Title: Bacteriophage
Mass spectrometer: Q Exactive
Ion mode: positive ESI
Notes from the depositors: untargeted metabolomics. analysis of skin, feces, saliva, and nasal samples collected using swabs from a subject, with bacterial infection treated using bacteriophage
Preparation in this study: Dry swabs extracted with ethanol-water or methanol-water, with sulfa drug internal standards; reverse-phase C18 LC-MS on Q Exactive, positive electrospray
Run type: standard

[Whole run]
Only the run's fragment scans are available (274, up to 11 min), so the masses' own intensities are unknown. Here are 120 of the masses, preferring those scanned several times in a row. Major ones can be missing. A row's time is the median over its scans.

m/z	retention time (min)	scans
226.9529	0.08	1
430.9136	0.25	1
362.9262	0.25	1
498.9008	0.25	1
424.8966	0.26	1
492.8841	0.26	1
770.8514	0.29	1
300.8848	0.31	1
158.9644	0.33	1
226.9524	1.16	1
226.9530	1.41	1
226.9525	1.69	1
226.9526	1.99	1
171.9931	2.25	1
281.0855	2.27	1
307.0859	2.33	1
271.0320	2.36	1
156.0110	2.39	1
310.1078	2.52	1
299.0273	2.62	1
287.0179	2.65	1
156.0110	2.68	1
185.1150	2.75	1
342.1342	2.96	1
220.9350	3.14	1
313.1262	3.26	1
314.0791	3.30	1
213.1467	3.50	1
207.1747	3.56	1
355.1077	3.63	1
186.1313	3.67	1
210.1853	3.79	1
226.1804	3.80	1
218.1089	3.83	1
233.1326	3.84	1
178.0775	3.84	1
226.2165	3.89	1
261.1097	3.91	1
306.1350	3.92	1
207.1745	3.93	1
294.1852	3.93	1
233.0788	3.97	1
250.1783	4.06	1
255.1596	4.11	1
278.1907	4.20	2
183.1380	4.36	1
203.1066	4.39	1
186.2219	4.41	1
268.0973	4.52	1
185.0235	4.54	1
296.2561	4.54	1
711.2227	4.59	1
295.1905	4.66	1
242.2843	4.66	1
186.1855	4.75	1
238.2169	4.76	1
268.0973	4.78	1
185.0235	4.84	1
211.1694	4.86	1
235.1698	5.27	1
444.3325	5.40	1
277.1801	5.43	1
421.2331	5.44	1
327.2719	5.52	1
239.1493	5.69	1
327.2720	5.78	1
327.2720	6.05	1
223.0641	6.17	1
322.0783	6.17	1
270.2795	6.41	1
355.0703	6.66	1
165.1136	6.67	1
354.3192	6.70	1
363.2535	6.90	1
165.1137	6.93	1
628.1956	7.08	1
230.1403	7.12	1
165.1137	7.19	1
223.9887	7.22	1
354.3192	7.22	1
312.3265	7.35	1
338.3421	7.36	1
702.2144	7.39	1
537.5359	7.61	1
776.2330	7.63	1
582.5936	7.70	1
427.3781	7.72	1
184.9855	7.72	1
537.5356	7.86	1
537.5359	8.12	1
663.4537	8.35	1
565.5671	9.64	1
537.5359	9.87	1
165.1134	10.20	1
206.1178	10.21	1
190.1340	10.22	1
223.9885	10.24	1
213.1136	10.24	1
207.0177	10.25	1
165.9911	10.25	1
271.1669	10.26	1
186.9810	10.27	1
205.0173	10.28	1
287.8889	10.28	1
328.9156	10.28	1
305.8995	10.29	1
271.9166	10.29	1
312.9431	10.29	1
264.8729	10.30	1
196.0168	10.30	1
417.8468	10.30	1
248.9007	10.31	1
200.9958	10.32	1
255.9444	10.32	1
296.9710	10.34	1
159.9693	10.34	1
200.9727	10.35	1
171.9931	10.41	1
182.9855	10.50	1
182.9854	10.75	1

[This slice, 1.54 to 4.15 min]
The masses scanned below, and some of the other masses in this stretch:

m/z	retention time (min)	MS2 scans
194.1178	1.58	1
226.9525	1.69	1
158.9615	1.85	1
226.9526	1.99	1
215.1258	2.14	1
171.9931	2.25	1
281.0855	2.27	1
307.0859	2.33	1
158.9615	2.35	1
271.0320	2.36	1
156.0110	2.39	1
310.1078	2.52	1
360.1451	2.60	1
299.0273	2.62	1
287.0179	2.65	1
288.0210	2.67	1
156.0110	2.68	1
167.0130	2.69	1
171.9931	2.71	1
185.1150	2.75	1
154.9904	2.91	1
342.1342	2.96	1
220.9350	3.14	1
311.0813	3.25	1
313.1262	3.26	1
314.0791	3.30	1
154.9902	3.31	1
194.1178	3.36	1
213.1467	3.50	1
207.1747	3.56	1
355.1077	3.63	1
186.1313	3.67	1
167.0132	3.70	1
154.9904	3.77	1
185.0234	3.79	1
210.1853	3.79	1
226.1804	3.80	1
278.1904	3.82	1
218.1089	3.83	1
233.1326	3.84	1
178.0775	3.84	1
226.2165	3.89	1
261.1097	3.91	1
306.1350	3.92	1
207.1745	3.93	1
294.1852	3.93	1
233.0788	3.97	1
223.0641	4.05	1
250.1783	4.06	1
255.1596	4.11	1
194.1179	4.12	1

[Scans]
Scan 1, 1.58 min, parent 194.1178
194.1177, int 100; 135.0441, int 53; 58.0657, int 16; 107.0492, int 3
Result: Likely formula C11H16NO2 ([M]+, ion C11H16NO2+). Estimated probability 0.88.
Ranked candidates for C11H16NO2 [M]+: (4-carboxyphenyl)methyl-trimethylazanium, C[N+](C)(C)Cc1ccc(C(=O)O)cc1 (51%) | (3-carboxyphenyl)methyl-trimethylazanium, C[N+](C)(C)Cc1cccc(C(=O)O)c1 (6%) | none of these (43%)
Fragment ions: 194.1177 C11H16NO2+ (precursor) | 135.0441 C8H7O2+ (loss of C3H9N) | 107.0492 C7H7O+ (loss of C4H9NO) | 58.0657 C3H8N+

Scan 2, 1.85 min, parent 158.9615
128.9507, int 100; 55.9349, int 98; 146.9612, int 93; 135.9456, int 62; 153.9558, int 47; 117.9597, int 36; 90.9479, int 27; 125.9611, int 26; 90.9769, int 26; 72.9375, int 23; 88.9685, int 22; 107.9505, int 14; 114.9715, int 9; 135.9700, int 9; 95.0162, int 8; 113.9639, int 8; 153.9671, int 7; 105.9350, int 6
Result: Likely salt cluster ion. Estimated probability 0.80.

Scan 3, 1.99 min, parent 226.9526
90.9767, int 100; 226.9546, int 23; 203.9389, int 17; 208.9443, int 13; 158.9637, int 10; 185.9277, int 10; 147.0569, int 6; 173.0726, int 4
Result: Likely salt cluster ion. Estimated probability 0.80.

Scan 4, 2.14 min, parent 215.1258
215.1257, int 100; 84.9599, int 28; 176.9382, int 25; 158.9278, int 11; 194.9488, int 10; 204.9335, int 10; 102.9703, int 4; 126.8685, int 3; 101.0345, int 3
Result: Likely inorganic or metal-containing ion. Estimated probability 0.80.

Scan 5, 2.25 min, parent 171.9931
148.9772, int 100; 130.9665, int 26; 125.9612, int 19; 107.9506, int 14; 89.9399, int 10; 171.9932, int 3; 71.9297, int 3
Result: Likely inorganic or metal-containing ion. Estimated probability 0.80.

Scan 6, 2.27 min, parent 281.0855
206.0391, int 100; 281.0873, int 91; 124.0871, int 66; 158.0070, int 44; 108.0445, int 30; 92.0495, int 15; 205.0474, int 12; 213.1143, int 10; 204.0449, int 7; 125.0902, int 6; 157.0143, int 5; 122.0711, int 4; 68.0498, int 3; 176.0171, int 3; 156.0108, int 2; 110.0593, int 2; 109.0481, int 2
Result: Not annotated.

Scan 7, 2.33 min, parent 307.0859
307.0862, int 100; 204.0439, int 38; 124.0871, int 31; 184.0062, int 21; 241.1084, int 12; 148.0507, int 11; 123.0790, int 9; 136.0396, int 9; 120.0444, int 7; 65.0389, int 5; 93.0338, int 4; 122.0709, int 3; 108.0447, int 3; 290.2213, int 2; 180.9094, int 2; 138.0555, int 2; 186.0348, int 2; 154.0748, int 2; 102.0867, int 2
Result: Likely Cc1cc(C)nc(NS(=O)(=O)c2ccc(NC=O)cc2)n1 (C13H14N4O3S, [M+H]+). Estimated probability 0.73. Likely class: Benzene and substituted derivatives.
Ranked candidates for C13H14N4O3S [M+H]+: Cc1cc(C)nc(NS(=O)(=O)c2ccc(NC=O)cc2)n1 (73%) | none of these (27%)
Fragment ions: 307.0862 C13H15N4O3S+ (precursor) | 241.1084 C13H13N4O+ (loss of H2O2S) | 204.0439 C6H10N3O3S+ | 184.0062 C7H6NO3S+ from *S(=O)(=O)c1ccc(NC=O)cc1 | 148.0507 C7H6N3O+ | 138.0555 C7H8NO2+ | 136.0396 C7H6NO2+ | 124.0871 C6H10N3+ from *Nc1nc(C)cc(C)n1 | 123.0790 C6H9N3+• | 122.0709 C6H8N3+ from *Nc1nc(C)cc(C)n1 | 120.0444 C7H6NO+ from *c1ccc(NC=O)cc1 | 108.0447 C6H6NO+ | 93.0338 C6H5O+ | 65.0389 C5H5+

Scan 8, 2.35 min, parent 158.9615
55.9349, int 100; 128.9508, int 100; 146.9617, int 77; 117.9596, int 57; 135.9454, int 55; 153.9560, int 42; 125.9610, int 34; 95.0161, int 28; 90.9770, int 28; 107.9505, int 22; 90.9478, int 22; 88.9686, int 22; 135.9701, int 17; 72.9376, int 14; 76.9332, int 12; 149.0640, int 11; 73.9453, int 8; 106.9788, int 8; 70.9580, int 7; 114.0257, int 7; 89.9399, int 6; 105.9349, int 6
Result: Likely salt cluster ion. Estimated probability 0.80.

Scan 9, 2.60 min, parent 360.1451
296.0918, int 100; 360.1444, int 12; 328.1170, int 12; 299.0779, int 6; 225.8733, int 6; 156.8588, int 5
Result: Likely formula C19H21NO6 ([M+H]+, ion C19H22NO6+). Estimated probability 0.87.
Ranked candidates for C19H21NO6 [M+H]+: COCCCN1C(=O)C(=Cc2ccc3c(c2)OCO3)C(C(=O)OC)=C1C (40%) | COC(=O)C1=C(C)NC(C)=C(C(=O)OC)C1c1ccc(C(=O)OC)cc1 (31%) | CCOc1cc(Nc2cccc(C(=O)OC)c2C(=O)OC)ccc1OC (4%) | none of these (25%)
Fragment ions: 360.1444 C19H22NO6+ (precursor) | 296.0918 C17H14NO4+

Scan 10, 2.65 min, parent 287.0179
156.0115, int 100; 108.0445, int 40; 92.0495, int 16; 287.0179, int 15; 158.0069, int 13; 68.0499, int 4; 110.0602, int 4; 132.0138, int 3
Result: Unknown.

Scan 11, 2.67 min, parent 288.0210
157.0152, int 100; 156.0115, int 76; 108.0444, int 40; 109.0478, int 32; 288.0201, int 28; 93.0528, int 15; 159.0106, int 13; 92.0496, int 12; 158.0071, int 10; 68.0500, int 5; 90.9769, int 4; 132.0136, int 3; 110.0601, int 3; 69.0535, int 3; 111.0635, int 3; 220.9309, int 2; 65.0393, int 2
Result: Tentatively Cc1onc(NS(=O)(=O)c2ccc(N)cc2)c1Cl (C10H10ClN3O3S, [M+H]+). Estimated probability 0.65.
Ranked candidates for C10H10ClN3O3S [M+H]+: Cc1onc(NS(=O)(=O)c2ccc(N)cc2)c1Cl (65%) | none of these (35%)
Fragment ions: 288.0201 C10H11ClN3O3S+ (precursor) | 159.0106 C6H7O3S+ | 156.0115 C6H6NO2S+ | 108.0444 C6H6NO+ | 92.0496 C6H6N+ | 68.0500 C4H6N+

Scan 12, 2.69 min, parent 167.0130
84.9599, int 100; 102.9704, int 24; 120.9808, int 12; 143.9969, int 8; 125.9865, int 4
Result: Likely inorganic or metal-containing ion. Estimated probability 0.80.

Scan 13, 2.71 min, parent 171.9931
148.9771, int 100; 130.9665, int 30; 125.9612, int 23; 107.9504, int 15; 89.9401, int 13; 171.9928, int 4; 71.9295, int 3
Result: Likely inorganic or metal-containing ion. Estimated probability 0.80.

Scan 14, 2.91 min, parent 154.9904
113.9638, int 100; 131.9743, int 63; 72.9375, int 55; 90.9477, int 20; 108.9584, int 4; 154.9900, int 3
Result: Likely inorganic or metal-containing ion. Estimated probability 0.80.

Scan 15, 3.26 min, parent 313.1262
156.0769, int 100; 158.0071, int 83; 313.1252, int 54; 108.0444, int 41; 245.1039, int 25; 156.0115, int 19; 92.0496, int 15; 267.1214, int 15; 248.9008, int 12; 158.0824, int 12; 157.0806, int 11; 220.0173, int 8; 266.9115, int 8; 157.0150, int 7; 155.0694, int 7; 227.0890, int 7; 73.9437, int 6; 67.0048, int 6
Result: Losses from the precursor: CH2O2 to 267.1214.

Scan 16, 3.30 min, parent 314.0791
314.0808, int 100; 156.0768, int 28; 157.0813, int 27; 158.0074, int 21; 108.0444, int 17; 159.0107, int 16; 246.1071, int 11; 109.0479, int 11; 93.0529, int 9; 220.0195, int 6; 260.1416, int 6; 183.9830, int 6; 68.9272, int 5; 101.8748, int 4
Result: Not annotated.

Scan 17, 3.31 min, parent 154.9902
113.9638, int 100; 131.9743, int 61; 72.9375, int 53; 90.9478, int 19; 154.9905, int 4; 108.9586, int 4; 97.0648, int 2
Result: Likely inorganic or metal-containing ion. Estimated probability 0.80.

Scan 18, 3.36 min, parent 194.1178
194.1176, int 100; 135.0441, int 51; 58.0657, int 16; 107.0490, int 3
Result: Likely formula C11H16NO2 ([M]+, ion C11H16NO2+). Estimated probability 0.88.
Ranked candidates for C11H16NO2 [M]+: (4-carboxyphenyl)methyl-trimethylazanium, C[N+](C)(C)Cc1ccc(C(=O)O)cc1 (51%) | (3-carboxyphenyl)methyl-trimethylazanium, C[N+](C)(C)Cc1cccc(C(=O)O)c1 (6%) | none of these (43%)
Fragment ions: 194.1176 C11H16NO2+ (precursor) | 135.0441 C8H7O2+ (loss of C3H9N) | 107.0490 C7H7O+ (loss of C4H9NO) | 58.0657 C3H8N+

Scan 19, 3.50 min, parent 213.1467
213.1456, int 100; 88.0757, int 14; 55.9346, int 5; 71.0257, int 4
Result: Ion formula probably C10H22NaO3+. This scan alone may not settle the call.

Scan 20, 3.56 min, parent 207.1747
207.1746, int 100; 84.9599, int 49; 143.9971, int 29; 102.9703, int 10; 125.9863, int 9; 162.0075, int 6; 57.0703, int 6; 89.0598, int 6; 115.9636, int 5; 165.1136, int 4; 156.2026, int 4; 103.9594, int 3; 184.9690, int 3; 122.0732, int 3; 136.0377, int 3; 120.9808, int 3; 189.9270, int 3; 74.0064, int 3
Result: Ion formula probably C14H23O+. The call may need more than this one scan.

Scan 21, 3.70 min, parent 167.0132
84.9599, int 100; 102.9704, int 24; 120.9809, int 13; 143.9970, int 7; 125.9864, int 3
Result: Likely inorganic or metal-containing ion. Estimated probability 0.80.

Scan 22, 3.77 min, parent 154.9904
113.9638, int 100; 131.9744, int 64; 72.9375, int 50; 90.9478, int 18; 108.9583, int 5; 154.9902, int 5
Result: Likely inorganic or metal-containing ion. Estimated probability 0.80.

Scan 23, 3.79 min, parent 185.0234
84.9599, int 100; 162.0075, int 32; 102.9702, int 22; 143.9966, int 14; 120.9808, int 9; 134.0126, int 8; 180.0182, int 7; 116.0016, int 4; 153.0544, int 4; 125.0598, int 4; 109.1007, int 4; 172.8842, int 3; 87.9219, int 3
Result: Reads as calcium adduct ion (CaC5H9N2O3+). Estimated probability 0.93.

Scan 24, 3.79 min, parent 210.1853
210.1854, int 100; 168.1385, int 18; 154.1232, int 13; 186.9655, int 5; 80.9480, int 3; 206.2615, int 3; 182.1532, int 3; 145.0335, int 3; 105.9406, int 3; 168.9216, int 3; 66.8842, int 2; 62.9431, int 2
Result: Ion formula probably C13H24NO+. Estimated probability 0.82.
Ranked candidates for C13H23NO [M+H]+: N-propan-2-yldeca-2,4-dienamide, CCCCCC=CC=CC(=O)NC(C)C (7%) | 3-(2,2-dimethyloxan-4-yl)-4-methylpentanenitrile, CC(C)C(CC#N)C1CCOC(C)(C)C1 (4%) | none of these (89%)
Fragment ions: 210.1854 C13H24NO+ (precursor) | 182.1532 C11H20NO+ (loss of C2H4) | 168.1385 C10H18NO+ (loss of C3H6) | 154.1232 C9H16NO+ (loss of C4H8)

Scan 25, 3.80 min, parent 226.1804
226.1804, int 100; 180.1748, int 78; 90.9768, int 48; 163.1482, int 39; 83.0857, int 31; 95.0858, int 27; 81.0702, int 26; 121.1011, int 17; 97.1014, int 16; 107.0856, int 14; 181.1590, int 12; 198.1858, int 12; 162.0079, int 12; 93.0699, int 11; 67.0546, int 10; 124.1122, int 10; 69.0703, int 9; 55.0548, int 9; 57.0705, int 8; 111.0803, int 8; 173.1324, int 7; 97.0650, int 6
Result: Ion formula probably C13H24NO2+. Estimated probability 0.88.
Fragment ions: 226.1804 C13H24NO2+ (precursor) | 198.1858 C12H24NO+ (loss of CO) | 181.1590 C12H21O+ (loss of CH3NO) | 180.1748 C12H22N+ (loss of CH2O2) | 173.1324 C13H17+ (loss of 2 H2O + NH3) | 163.1482 C12H19+ (loss of CH5NO2) | 124.1122 C8H14N+ | 121.1011 C9H13+ | 111.0803 C7H11O+ | 107.0856 C8H11+ | 97.1014 C7H13+ | 97.0650 C6H9O+ | 95.0858 C7H11+ | 93.0699 C7H9+ | 83.0857 C6H11+ | 81.0702 C6H9+ | 69.0703 C5H9+ | 67.0546 C5H7+ | 57.0705 C4H9+ | 55.0548 C4H7+

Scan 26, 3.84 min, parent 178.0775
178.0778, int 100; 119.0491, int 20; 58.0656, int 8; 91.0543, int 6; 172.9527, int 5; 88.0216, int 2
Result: Unknown.

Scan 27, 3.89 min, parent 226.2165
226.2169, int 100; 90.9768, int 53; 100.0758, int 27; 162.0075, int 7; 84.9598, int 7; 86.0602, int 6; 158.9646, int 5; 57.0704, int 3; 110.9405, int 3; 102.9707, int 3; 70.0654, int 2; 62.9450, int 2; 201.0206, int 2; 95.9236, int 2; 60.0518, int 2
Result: Ion formula probably C14H28NO+. The call may need more than this one scan.

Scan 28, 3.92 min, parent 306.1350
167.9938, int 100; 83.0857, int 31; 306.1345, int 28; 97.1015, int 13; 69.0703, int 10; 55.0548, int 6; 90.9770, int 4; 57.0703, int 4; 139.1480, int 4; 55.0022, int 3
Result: Ion formula probably C17H24NS2+. Estimated probability 0.51.
Fragment ions: 306.1345 C17H24NS2+ (precursor) | 167.9938 C7H6NS2+ | 97.1015 C7H13+ | 83.0857 C6H11+ | 69.0703 C5H9+ | 57.0703 C4H9+ | 55.0548 C4H7+

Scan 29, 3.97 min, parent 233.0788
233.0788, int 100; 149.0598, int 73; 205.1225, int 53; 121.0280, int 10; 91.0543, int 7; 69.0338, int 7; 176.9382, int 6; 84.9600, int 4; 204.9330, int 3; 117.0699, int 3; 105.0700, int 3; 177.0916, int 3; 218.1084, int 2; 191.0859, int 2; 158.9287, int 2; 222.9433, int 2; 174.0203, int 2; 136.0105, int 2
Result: Likely formula C11H14O4 ([M+Na]+, ion C11H14NaO4+). Estimated probability 0.74.
Ranked candidates for C11H14O4 [M+Na]+: 2-hydroxyethyl 4-ethoxybenzoate, CCOc1ccc(C(=O)OCCO)cc1 (in silico) (11%) | none of these (89%)
Fragment ions: 233.0788 C11H14NaO4+ (precursor) | 149.0598 C9H9O2+ (loss of C2H5NaO2) | 121.0280 C7H5O2+ | 117.0699 C9H9+ | 105.0700 C8H9+ | 91.0543 C7H7+ | 69.0338 C4H5O+

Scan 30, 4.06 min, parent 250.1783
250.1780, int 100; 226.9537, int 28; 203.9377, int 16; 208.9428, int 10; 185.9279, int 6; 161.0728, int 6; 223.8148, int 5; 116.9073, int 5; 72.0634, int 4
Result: Likely inorganic or metal-containing ion. Estimated probability 0.80.

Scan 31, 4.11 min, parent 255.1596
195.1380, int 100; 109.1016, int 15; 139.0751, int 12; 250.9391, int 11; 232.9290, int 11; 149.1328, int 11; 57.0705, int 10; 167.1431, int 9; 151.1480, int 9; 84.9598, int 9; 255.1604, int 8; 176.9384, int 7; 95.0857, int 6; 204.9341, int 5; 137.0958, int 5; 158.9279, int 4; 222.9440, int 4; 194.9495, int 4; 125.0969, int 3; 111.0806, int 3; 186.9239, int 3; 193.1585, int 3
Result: Likely formula C14H22O4 ([M+H]+, ion C14H23O4+). Estimated probability 0.89.
Fragment ions: 255.1604 C14H23O4+ (precursor) | 195.1380 C12H19O2+ (loss of C2H4O2) | 167.1431 C11H19O+ (loss of C3H4O3) | 151.1480 C11H19+ | 149.1328 C11H17+ | 139.0751 C8H11O2+ | 137.0958 C9H13O+ | 109.1016 C8H13+ | 95.0857 C7H11+ | 57.0705 C4H9+

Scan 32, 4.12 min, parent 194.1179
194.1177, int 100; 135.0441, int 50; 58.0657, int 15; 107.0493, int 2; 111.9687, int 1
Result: Likely formula C11H16NO2 ([M]+, ion C11H16NO2+). Estimated probability 0.88.
Ranked candidates for C11H16NO2 [M]+: (4-carboxyphenyl)methyl-trimethylazanium, C[N+](C)(C)Cc1ccc(C(=O)O)cc1 (51%) | (3-carboxyphenyl)methyl-trimethylazanium, C[N+](C)(C)Cc1cccc(C(=O)O)c1 (6%) | none of these (43%)
Fragment ions: 194.1177 C11H16NO2+ (precursor) | 135.0441 C8H7O2+ (loss of C3H9N) | 58.0657 C3H8N+

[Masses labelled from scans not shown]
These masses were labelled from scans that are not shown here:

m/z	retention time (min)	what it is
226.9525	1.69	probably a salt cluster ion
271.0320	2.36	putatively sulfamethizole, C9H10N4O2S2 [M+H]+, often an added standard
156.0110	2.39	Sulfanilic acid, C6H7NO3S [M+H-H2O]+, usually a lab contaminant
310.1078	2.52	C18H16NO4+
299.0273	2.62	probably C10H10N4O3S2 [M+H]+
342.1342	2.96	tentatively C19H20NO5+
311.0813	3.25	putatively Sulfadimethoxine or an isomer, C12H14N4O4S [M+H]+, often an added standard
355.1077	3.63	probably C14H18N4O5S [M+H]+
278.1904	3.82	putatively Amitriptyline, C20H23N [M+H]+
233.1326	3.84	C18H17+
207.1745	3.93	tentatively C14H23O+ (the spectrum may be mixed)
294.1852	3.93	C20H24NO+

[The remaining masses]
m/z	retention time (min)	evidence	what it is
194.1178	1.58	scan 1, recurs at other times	probably C11H16NO2 [M]+ (perhaps background, or a peak's tail)
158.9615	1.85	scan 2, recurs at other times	probably a salt cluster ion (perhaps background, or a peak's tail)
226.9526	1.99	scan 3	probably a salt cluster ion
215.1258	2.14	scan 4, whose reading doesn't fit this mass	not assigned
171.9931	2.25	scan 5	probably an inorganic or metal-containing ion
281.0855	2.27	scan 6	not assigned
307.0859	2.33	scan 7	likely Cc1cc(C)nc(NS(=O)(=O)c2ccc(NC=O)cc2)n1, C13H14N4O3S [M+H]+
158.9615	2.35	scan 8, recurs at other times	probably a salt cluster ion (perhaps background, or a peak's tail)
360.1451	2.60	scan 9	probably C19H21NO6 [M+H]+
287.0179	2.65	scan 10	not assigned
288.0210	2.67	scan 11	tentatively Cc1onc(NS(=O)(=O)c2ccc(N)cc2)c1Cl, C10H10ClN3O3S [M+H]+, often an added standard
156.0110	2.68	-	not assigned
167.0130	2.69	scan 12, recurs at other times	probably an inorganic or metal-containing ion (perhaps background, or a peak's tail)
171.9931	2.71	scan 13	probably an inorganic or metal-containing ion
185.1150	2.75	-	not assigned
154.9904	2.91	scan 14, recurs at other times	probably an inorganic or metal-containing ion (perhaps background, or a peak's tail)
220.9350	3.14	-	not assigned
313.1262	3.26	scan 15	not assigned
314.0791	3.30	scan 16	not assigned
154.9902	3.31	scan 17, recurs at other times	probably an inorganic or metal-containing ion (perhaps background, or a peak's tail)
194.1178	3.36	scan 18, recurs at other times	probably C11H16NO2 [M]+ (perhaps background, or a peak's tail)
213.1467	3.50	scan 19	tentatively C10H22NaO3+
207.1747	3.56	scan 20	tentatively C14H23O+
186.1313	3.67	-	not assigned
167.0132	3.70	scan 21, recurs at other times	probably an inorganic or metal-containing ion (perhaps background, or a peak's tail)
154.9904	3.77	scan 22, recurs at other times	probably an inorganic or metal-containing ion (perhaps background, or a peak's tail)
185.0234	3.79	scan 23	probably a calcium adduct ion
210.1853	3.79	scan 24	tentatively C13H24NO+
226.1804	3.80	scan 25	tentatively C13H24NO2+
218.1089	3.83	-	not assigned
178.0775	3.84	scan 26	not assigned
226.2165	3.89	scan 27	tentatively C14H28NO+
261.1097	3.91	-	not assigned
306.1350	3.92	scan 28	tentatively C17H24NS2+
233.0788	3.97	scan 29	probably C11H14O4 [M+Na]+
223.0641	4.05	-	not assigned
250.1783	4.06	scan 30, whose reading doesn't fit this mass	not assigned
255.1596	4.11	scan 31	probably C14H22O4 [M+H]+
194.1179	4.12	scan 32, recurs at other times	probably C11H16NO2 [M]+ (perhaps background, or a peak's tail)